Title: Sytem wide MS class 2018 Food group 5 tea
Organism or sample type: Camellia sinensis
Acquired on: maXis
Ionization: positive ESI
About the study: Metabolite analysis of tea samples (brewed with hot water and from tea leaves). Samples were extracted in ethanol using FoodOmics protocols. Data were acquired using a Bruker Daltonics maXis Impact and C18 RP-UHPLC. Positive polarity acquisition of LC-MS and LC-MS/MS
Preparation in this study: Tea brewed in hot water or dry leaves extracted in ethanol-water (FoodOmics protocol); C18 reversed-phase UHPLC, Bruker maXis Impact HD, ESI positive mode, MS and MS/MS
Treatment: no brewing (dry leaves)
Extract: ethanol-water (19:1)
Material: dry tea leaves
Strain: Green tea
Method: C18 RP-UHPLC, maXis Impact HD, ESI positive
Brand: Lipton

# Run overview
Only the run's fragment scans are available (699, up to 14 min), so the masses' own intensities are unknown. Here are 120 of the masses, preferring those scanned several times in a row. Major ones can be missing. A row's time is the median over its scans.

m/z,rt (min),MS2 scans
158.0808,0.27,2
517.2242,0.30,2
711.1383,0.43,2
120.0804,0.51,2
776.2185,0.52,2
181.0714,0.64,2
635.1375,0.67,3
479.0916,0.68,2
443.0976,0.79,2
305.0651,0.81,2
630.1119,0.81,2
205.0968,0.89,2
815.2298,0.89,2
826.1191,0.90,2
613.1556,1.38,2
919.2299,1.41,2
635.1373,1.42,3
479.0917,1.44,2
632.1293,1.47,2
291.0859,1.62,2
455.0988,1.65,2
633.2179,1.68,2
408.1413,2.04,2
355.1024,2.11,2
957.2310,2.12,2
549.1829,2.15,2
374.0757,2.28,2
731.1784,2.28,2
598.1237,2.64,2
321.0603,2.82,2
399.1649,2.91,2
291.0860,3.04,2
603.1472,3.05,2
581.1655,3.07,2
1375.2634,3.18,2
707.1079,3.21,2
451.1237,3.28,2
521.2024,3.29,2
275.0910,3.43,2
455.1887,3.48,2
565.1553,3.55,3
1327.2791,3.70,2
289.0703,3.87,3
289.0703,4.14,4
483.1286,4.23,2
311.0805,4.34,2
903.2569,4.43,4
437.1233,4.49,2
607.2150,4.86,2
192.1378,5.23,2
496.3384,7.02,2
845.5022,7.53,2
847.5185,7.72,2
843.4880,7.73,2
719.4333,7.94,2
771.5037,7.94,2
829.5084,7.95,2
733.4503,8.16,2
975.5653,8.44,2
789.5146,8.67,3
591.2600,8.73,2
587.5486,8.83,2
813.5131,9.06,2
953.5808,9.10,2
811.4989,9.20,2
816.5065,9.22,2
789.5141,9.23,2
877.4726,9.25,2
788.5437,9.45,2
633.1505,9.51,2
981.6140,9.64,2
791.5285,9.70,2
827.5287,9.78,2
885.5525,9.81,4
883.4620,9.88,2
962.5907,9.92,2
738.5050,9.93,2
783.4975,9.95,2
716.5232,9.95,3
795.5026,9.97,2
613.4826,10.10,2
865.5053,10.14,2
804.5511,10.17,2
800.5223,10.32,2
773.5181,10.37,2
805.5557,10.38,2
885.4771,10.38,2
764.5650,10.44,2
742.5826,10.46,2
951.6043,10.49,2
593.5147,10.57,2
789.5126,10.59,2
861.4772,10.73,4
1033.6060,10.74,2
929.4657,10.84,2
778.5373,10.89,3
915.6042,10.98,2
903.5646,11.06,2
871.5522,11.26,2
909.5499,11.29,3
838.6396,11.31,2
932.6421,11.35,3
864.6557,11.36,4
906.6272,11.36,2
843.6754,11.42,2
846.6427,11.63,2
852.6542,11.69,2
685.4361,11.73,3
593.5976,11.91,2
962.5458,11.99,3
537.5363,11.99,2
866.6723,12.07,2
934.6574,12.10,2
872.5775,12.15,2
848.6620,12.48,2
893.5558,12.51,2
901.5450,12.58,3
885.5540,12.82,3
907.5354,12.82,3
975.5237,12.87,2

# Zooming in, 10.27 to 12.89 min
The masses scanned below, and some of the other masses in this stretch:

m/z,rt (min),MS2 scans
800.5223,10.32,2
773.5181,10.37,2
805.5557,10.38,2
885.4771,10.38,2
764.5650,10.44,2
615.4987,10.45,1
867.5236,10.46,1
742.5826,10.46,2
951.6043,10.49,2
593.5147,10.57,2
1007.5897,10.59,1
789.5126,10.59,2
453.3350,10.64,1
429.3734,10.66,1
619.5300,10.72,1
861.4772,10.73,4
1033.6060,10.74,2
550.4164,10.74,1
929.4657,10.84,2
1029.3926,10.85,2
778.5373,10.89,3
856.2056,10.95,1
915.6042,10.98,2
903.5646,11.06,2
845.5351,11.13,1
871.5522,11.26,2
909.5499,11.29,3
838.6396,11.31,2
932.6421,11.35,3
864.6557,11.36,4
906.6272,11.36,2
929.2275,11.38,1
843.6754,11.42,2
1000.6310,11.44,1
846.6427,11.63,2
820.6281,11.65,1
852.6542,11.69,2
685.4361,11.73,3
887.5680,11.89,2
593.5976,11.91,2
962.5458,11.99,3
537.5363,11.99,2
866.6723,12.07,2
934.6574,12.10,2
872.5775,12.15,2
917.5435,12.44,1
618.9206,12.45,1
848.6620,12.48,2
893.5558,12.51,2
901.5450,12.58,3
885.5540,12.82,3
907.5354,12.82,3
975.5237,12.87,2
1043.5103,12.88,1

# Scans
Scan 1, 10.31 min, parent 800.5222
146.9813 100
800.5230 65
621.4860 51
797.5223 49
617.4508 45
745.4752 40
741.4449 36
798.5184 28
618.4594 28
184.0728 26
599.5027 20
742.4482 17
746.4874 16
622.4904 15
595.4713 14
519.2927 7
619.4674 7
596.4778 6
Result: Ion formula probably C44H76NNaO8P+.
Annotated peaks:
- 741.4449 C41H67NaO8P+
- 146.9813 C2H5NaO4P+

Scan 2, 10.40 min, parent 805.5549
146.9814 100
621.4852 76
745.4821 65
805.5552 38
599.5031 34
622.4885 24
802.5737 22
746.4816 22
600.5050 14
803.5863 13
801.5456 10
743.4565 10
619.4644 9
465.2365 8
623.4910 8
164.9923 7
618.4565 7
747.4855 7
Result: Ion formula probably C44H80NNaO8P+. The selected precursor is its M+1 isotope peak.

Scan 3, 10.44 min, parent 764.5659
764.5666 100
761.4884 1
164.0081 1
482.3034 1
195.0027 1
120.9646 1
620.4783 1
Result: Ion formula C42H79NNaO9+; adduct and structure open. Another ion of the same compound would help confirm this.

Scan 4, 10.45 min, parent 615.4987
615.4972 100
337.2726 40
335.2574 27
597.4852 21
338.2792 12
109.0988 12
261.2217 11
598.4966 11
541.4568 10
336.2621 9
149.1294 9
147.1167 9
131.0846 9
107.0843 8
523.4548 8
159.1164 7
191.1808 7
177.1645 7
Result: Ion formula probably C39H67O5+.
Annotated peaks:
- 615.4972 precursor
- 598.4966 C39H66O4+•
- 597.4852 C39H65O4+
- 541.4568 C36H61O3+
- 337.2726 C21H37O3+
- 335.2574 C21H35O3+
- 261.2217 C18H29O+
- 159.1164 C12H15+
- 147.1167 C11H15+
- 131.0846 C10H11+
- 107.0843 C8H11+

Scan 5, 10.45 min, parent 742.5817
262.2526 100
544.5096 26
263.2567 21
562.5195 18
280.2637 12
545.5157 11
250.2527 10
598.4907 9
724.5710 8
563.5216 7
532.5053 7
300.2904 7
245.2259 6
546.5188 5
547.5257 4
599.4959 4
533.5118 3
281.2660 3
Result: C42H80NO9+; most likely C42H79NO9 as [M+H]+. No structure assigned.
Annotated peaks:
- 724.5710 C42H78NO8+
- 562.5195 C36H68NO3+
- 544.5096 C36H66NO2+
- 532.5053 C35H66NO2+
- 300.2904 C18H38NO2+
- 280.2637 C18H34NO+
- 262.2526 C18H32N+
- 250.2527 C17H32N+
- 245.2259 C18H29+

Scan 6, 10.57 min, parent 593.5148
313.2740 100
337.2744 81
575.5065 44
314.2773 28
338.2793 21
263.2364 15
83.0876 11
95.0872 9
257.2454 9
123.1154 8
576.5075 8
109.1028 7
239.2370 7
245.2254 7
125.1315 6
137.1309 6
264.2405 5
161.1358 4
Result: Ion formula probably C37H69O5+.
Annotated peaks:
- 337.2744 C21H37O3+
- 313.2740 C19H37O3+
- 263.2364 C18H31O+
- 257.2454 C16H33O2+
- 245.2254 C18H29+
- 239.2370 C16H31O+
- 125.1315 C9H17+

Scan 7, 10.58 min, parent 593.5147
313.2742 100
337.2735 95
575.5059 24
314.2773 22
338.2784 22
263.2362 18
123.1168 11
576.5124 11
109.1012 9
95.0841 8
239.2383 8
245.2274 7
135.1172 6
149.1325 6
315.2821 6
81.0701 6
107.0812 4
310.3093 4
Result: Ion formula probably C37H69O5+.
Annotated peaks:
- 576.5124 C37H68O4+•
- 337.2735 C21H37O3+
- 313.2742 C19H37O3+
- 263.2362 C18H31O+
- 149.1325 C11H17+
- 135.1172 C10H15+
- 123.1168 C9H15+
- 109.1012 C8H13+
- 81.0701 C6H9+

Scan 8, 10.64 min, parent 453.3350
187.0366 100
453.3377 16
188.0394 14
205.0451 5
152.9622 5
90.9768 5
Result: Ion formula probably C28H46NaO3+.
Annotated peaks:
- 453.3377 precursor
- 187.0366 C9H8NaO3+
Possible structures for C28H46O3 [M+Na]+ (probability):
- Cc1c(O)cc2c(c1C=O)OC(C)(CCCC(C)CCCC(C)CCCC(C)C)CC2: 11%
- Cc1cc(O)c(C=O)c2c1OC(C)(CCCC(C)CCCC(C)CCCC(C)C)CC2: 10%
- CC(=O)c1c(O)ccc2c1OC(C)(CCCC(C)CCCC(C)CCCC(C)C)CC2: 6%
- CC(=O)c1cc2c(cc1O)OC(C)(CCCC(C)CCCC(C)CCCC(C)C)CC2: 4%
- other: 69%

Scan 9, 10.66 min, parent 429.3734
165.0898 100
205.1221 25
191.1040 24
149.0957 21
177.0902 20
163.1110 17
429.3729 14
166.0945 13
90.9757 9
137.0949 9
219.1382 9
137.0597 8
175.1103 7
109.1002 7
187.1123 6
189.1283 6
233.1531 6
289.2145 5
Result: Ion formula C29H49O2+; adduct and structure open.
Annotated peaks:
- 429.3729 precursor
- 289.2145 C19H29O2+
- 233.1531 C15H21O2+
- 219.1382 C14H19O2+
- 205.1221 C13H17O2+
- 177.0902 C11H13O2+
- 175.1103 C12H15O+
- 165.0898 C10H13O2+
- 163.1110 C11H15O+
- 149.0957 C10H13O+
- 137.0949 C9H13O+
- 137.0597 C8H9O2+
- 109.1002 C8H13+
Possible structures for C29H48O2 [M+H]+ (probability):
- Cc1c(C)c2c(c(C)c1O)CCC(C)(C=CCC(C)CCCC(C)CCCC(C)C)O2: 26%
- other: 74%

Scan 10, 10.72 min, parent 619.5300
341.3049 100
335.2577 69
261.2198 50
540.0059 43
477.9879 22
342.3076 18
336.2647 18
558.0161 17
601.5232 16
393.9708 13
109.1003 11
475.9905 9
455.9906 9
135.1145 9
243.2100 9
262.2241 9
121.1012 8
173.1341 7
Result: C39H71O5+; most likely C39H70O5 as [M+H]+. No structure assigned.
Annotated peaks:
- 341.3049 C21H41O3+
- 336.2647 C21H36O3+•
- 335.2577 C21H35O3+
- 261.2198 C18H29O+
- 243.2100 C18H27+
- 121.1012 C9H13+
- 109.1003 C8H13+

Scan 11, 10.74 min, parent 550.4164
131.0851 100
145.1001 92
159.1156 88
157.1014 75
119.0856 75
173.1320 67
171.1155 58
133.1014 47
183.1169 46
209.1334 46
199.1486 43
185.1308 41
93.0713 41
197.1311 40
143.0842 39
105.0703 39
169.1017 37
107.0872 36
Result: Small ions: 173.1320 C13H17+, 171.1155 C13H15+, 159.1156 C12H15+, 157.1014 C12H13+, 145.1001 C11H13+, 143.0842 C11H11+, 133.1014 C10H13+, 131.0851 C10H11+, 119.0856 C9H11+, 105.0703 C8H9+. Formula: undetermined. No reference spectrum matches.

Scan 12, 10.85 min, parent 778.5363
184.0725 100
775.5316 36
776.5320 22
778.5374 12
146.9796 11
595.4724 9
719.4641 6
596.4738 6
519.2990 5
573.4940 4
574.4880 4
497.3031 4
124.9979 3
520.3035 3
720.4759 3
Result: C44H77NO8P+; most likely C44H76NO8P as [M+H]+. No structure assigned.
Annotated peaks:
- 719.4641 C41H68O8P+
- 184.0725 C5H15NO4P+

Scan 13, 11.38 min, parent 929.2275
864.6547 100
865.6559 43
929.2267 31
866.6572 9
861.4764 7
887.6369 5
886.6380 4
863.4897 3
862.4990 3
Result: Reads as siloxane background ion. This scan alone may not settle the call.

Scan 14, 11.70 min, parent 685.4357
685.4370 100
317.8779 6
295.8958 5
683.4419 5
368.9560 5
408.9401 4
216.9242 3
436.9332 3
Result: Ion formula C42H63NaO4P+; adduct and structure open. Another ion of the same compound would help confirm this.

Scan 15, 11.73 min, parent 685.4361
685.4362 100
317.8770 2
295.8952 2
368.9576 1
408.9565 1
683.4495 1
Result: Ion formula C42H63NaO4P+; adduct and structure open. Another ion of the same compound would help confirm this.

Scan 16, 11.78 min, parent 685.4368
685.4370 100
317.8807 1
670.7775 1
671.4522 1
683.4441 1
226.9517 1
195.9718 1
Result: Ion formula probably C42H63NaO4P+. Another ion of the same compound would help confirm this.

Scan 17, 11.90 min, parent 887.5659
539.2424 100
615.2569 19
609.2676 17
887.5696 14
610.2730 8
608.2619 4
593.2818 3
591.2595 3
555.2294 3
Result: Ion formula probably C55H75N4O6+. This spectrum alone may not be enough to confirm it.
Annotated peaks:
- 887.5696 precursor
- 615.2569 C39H37NO6+•
- 609.2676 C35H37N4O6+
- 539.2424 C34H35O6+
Possible structures for C55H74N4O6 [M+H]+ (probability):
- Bacteriochlorophyll B, CC=C1c2cc3[nH]c4c(c3C)C(=O)C(C(=O)OC)c4c3nc(cc4[nH]c(cc(n2)C1C)c(C(C)=O)c4C)C(C)C3CCC(=O)OCC=C(C)CCCC(C)CCCC(C)CCCC(C)C: 10%
- C=Cc1c2[nH]c(c1C)C=C1NC(=C3c4[nH]c(c(C)c4C(=O)C3C(=O)OC)C=c3[nH]c(c(C=O)c3CC)=C2)C(CCC(=O)OCC=C(C)CCCC(C)CCCC(C)CCCC(C)C)C1C: 3%
- other: 87%

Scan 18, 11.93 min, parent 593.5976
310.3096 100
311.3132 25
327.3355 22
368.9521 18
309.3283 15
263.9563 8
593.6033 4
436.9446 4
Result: [M+H]+ of C38H76N2O2; probably CCCCCCCCCCCCCCCCCC(=O)NCCNC(=O)CCCCCCCCCCCCCCCCC or a near isomer.
Annotated peaks:
- 327.3355 C20H43N2O+
- 310.3096 C20H40NO+

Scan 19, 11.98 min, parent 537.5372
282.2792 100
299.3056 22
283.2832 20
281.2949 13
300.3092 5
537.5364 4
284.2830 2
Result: [M+H]+ of C34H68N2O2; a weak lead is N-[2-(hexadecanoylamino)ethyl]hexadecanamide, CCCCCCCCCCCCCCCC(=O)NCCNC(=O)CCCCCCCCCCCCCCC or something close to it. Class: Fatty Acyls.
Annotated peaks:
- 537.5364 precursor
- 299.3056 C18H39N2O+
- 282.2792 C18H36NO+
- 281.2949 C18H37N2+

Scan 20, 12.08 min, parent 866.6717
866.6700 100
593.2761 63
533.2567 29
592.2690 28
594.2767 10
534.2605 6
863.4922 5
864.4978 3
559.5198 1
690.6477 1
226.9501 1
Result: Ion formula C48H93NNaO10+; adduct and structure open. Another ion of the same compound would help confirm this. Much of the strong signal is not assigned to this ion.

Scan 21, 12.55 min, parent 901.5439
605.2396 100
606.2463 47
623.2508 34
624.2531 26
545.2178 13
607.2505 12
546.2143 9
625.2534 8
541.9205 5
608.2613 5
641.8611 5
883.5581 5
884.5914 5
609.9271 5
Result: [M+H]+ of C55H72N4O7; a weak lead is C=Cc1c(C)c2cc3nc(c4c5[nH]c(cc6nc(cc1[nH]2)C(C=O)=C6CC)c(C)c5C(=O)C4(O)C(=O)OC)C(CCC(=O)OCC=C(C)CCCC(C)CCCC(C)CCCC(C)C)C3C or something close to it.
Annotated peaks:
- 624.2531 C35H36N4O7+•
- 623.2508 C35H35N4O7+
- 608.2613 C37H38NO7+
- 606.2463 C37H36NO7+
- 605.2396 C35H33N4O6+
- 545.2178 C33H29N4O4+

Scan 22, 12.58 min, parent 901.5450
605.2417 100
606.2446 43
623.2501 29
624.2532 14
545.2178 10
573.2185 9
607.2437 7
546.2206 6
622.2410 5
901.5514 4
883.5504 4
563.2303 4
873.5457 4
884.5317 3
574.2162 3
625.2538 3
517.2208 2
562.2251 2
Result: [M+H]+ of C55H72N4O7; a weak lead is C=Cc1c(C)c2cc3nc(c4c5[nH]c(cc6nc(cc1[nH]2)C(C=O)=C6CC)c(C)c5C(=O)C4(O)C(=O)OC)C(CCC(=O)OCC=C(C)CCCC(C)CCCC(C)CCCC(C)C)C3C or something close to it.
Annotated peaks:
- 901.5514 precursor
- 623.2501 C35H35N4O7+
- 605.2417 C37H35NO7+•
- 546.2206 C30H32N3O7+
- 545.2178 C33H29N4O4+

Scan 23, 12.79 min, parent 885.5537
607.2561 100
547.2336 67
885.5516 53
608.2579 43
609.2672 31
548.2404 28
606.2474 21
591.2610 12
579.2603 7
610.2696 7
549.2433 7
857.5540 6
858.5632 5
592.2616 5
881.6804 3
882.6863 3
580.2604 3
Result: C55H73N4O6+; most likely C55H72N4O6 as [M+H]+. No structure assigned.
Annotated peaks:
- 885.5516 precursor
- 857.5540 C54H73N4O5+
- 609.2672 C35H37N4O6+
- 607.2561 C35H35N4O6+
- 606.2474 C35H34N4O6+•
- 591.2610 C35H35N4O5+
- 579.2603 C34H35N4O5+
- 548.2404 C35H34NO5+
- 547.2336 C33H31N4O4+

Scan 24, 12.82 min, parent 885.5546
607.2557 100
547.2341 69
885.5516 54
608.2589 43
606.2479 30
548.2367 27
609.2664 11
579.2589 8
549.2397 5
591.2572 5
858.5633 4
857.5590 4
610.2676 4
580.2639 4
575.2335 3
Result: C55H73N4O6+; most likely C55H72N4O6 as [M+H]+. No structure assigned. Class: Tetrapyrroles and derivatives.
Annotated peaks:
- 885.5516 precursor
- 857.5590 C54H73N4O5+
- 609.2664 C35H37N4O6+
- 607.2557 C35H35N4O6+
- 606.2479 C35H34N4O6+•
- 591.2572 C35H35N4O5+
- 579.2589 C34H35N4O5+
- 547.2341 C33H31N4O4+

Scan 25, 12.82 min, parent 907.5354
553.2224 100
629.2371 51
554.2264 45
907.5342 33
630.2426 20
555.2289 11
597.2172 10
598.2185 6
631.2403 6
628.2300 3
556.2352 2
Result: Appears at about the same time as scan 23, and the two masses fit one molecule, C55H72N4O6, as [M+H]+ there and [M+Na]+ here. That would make the ion C55H72N4NaO6+.
Possible structures for C55H72N4O6 [M+Na]+ (probability):
- Pheophytin-b, C=Cc1c(C)c2cc3nc(c4c5[nH]c(cc6nc(cc1[nH]2)C(C=O)=C6CC)c(C)c5C(=O)C4C(=O)OC)C(CCC(=O)OCC=C(C)CCCC(C)CCCC(C)CCCC(C)C)C3C: 12%
- other: 88%

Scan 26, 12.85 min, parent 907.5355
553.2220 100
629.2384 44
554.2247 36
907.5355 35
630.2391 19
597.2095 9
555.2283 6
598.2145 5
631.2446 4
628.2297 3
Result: Elutes with scan 23, and the two masses fit one molecule, C55H72N4O6, as [M+H]+ there and [M+Na]+ here. So this ion is probably C55H72N4NaO6+.
Annotated peaks:
- 907.5355 precursor
- 598.2145 C36H33NNaO6+
- 597.2095 C34H30N4NaO5+
Possible structures for C55H72N4O6 [M+Na]+ (probability):
- Pheophytin-b, C=Cc1c(C)c2cc3nc(c4c5[nH]c(cc6nc(cc1[nH]2)C(C=O)=C6CC)c(C)c5C(=O)C4C(=O)OC)C(CCC(=O)OCC=C(C)CCCC(C)CCCC(C)CCCC(C)C)C3C: 13%
- other: 87%

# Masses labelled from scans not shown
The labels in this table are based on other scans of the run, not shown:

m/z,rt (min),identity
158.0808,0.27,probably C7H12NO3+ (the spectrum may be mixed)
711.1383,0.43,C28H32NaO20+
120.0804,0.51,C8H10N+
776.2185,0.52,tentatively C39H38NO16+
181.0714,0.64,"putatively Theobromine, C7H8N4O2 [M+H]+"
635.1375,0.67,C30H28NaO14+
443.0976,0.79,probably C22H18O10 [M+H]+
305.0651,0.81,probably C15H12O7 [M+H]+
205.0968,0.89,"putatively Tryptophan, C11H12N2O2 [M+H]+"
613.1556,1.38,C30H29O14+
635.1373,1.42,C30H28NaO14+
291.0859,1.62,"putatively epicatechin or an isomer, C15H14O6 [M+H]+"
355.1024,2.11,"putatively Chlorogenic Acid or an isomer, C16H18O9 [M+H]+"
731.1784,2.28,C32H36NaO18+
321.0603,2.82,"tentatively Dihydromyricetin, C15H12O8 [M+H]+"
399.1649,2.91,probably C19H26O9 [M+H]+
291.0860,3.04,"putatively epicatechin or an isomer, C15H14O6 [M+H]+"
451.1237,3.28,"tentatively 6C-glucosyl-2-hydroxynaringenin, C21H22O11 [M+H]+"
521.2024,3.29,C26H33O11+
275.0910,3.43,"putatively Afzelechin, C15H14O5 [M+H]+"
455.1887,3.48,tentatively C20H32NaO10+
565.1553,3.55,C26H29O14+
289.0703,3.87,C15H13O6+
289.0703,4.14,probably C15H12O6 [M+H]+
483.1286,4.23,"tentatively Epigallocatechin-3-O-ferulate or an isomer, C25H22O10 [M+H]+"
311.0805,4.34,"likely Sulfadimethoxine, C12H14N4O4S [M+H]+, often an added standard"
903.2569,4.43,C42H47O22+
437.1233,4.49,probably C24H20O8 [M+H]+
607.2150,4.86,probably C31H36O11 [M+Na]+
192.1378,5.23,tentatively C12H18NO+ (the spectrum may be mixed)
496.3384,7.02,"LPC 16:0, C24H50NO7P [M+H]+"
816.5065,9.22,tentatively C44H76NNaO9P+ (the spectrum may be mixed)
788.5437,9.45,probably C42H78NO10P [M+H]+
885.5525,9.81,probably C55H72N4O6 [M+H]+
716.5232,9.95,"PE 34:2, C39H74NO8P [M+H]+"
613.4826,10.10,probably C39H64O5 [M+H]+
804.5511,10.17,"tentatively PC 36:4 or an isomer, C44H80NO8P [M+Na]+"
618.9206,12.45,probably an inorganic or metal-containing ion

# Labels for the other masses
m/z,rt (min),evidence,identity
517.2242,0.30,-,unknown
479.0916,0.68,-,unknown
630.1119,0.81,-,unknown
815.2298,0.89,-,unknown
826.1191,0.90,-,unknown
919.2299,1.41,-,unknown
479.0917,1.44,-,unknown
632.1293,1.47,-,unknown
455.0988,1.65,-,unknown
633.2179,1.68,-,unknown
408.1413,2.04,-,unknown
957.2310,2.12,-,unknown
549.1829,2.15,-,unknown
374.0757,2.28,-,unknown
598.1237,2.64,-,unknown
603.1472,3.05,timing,probably [2M+Na]+ of the molecule that gives 291.0860 (putatively epicatechin or an isomer)
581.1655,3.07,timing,probably [2M+H]+ of the molecule that gives 291.0860 (putatively epicatechin or an isomer)
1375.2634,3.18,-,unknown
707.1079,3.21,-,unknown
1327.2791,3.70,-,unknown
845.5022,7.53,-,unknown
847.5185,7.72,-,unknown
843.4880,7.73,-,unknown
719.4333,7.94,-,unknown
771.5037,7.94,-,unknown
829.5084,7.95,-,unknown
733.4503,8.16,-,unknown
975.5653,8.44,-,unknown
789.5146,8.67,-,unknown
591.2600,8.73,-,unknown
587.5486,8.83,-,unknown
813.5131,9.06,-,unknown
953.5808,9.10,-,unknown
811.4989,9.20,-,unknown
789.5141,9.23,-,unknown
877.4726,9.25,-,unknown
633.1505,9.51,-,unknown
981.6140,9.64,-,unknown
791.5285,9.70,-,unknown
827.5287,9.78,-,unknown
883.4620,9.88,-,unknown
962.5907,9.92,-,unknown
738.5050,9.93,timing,probably [M+Na]+ of the molecule that gives 716.5232 (PE 34:2)
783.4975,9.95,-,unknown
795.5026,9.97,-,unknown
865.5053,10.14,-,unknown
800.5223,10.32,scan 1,tentatively C44H76NNaO8P+
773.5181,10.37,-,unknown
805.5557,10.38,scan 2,perhaps an isotope peak of C44H80NNaO8P+
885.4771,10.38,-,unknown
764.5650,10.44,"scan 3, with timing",probably [M+Na]+ of the molecule that gives 742.5826 (C42H79NO9)
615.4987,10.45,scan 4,tentatively C39H67O5+
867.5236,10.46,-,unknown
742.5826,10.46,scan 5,probably C42H79NO9 [M+H]+
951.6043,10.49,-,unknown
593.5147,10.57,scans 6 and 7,tentatively C37H69O5+
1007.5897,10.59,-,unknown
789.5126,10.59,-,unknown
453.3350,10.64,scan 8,tentatively C28H46NaO3+
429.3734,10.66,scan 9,C29H49O2+
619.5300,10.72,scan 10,probably C39H70O5 [M+H]+
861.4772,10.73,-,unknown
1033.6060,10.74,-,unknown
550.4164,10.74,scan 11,unknown
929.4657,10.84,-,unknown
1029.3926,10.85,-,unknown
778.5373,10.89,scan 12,probably C44H76NO8P [M+H]+
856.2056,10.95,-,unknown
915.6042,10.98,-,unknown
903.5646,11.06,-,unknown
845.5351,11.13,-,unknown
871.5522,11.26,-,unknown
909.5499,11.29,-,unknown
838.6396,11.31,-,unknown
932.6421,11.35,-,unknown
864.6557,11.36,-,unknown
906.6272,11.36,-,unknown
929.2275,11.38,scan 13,probably a siloxane background ion
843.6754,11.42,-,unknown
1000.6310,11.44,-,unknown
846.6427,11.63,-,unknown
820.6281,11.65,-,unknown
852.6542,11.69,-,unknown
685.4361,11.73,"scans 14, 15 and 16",probably C42H63NaO4P+
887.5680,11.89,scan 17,tentatively C55H75N4O6+
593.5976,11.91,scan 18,"likely CCCCCCCCCCCCCCCCCC(=O)NCCNC(=O)CCCCCCCCCCCCCCCCC or an isomer, C38H76N2O2 [M+H]+, usually a lab contaminant"
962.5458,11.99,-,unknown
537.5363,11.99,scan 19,"tentatively N-[2-(hexadecanoylamino)ethyl]hexadecanamide or an isomer, C34H68N2O2 [M+H]+, usually a lab contaminant"
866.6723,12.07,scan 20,probably C48H93NNaO10+ (the spectrum may be mixed)
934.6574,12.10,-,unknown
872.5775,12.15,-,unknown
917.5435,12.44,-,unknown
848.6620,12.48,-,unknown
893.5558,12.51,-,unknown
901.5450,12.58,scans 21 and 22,"tentatively C=Cc1c(C)c2cc3nc(c4c5[nH]c(cc6nc(cc1[nH]2)C(C=O)=C6CC)c(C)c5C(=O)C4(O)C(=O)OC)C(CCC(=O)OCC=C(C)CCCC(C)CCCC(C)CCCC(C)C)C3C or an isomer, C55H72N4O7 [M+H]+"
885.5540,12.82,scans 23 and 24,probably C55H72N4O6 [M+H]+
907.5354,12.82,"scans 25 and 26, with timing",probably [M+Na]+ of the molecule that gives 885.5540 (C55H72N4O6)
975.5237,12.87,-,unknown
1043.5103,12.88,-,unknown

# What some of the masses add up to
- At 3.04 min, 3 masses probably come from one molecule, putatively epicatechin or an isomer (C15H14O6): 291.0860 [M+H]+, 581.1655 [2M+H]+ and 603.1472 [2M+Na]+.
- At 9.95 min, 2 masses probably come from one molecule, PE 34:2 (C39H74NO8P): 716.5232 [M+H]+ and 738.5050 [M+Na]+.
- At 10.46 min, 2 masses probably come from one molecule, C42H79NO9: 742.5826 [M+H]+ and 764.5650 [M+Na]+.
- At 12.82 min, 2 masses probably come from one molecule, C55H72N4O6: 885.5540 [M+H]+ and 907.5354 [M+Na]+.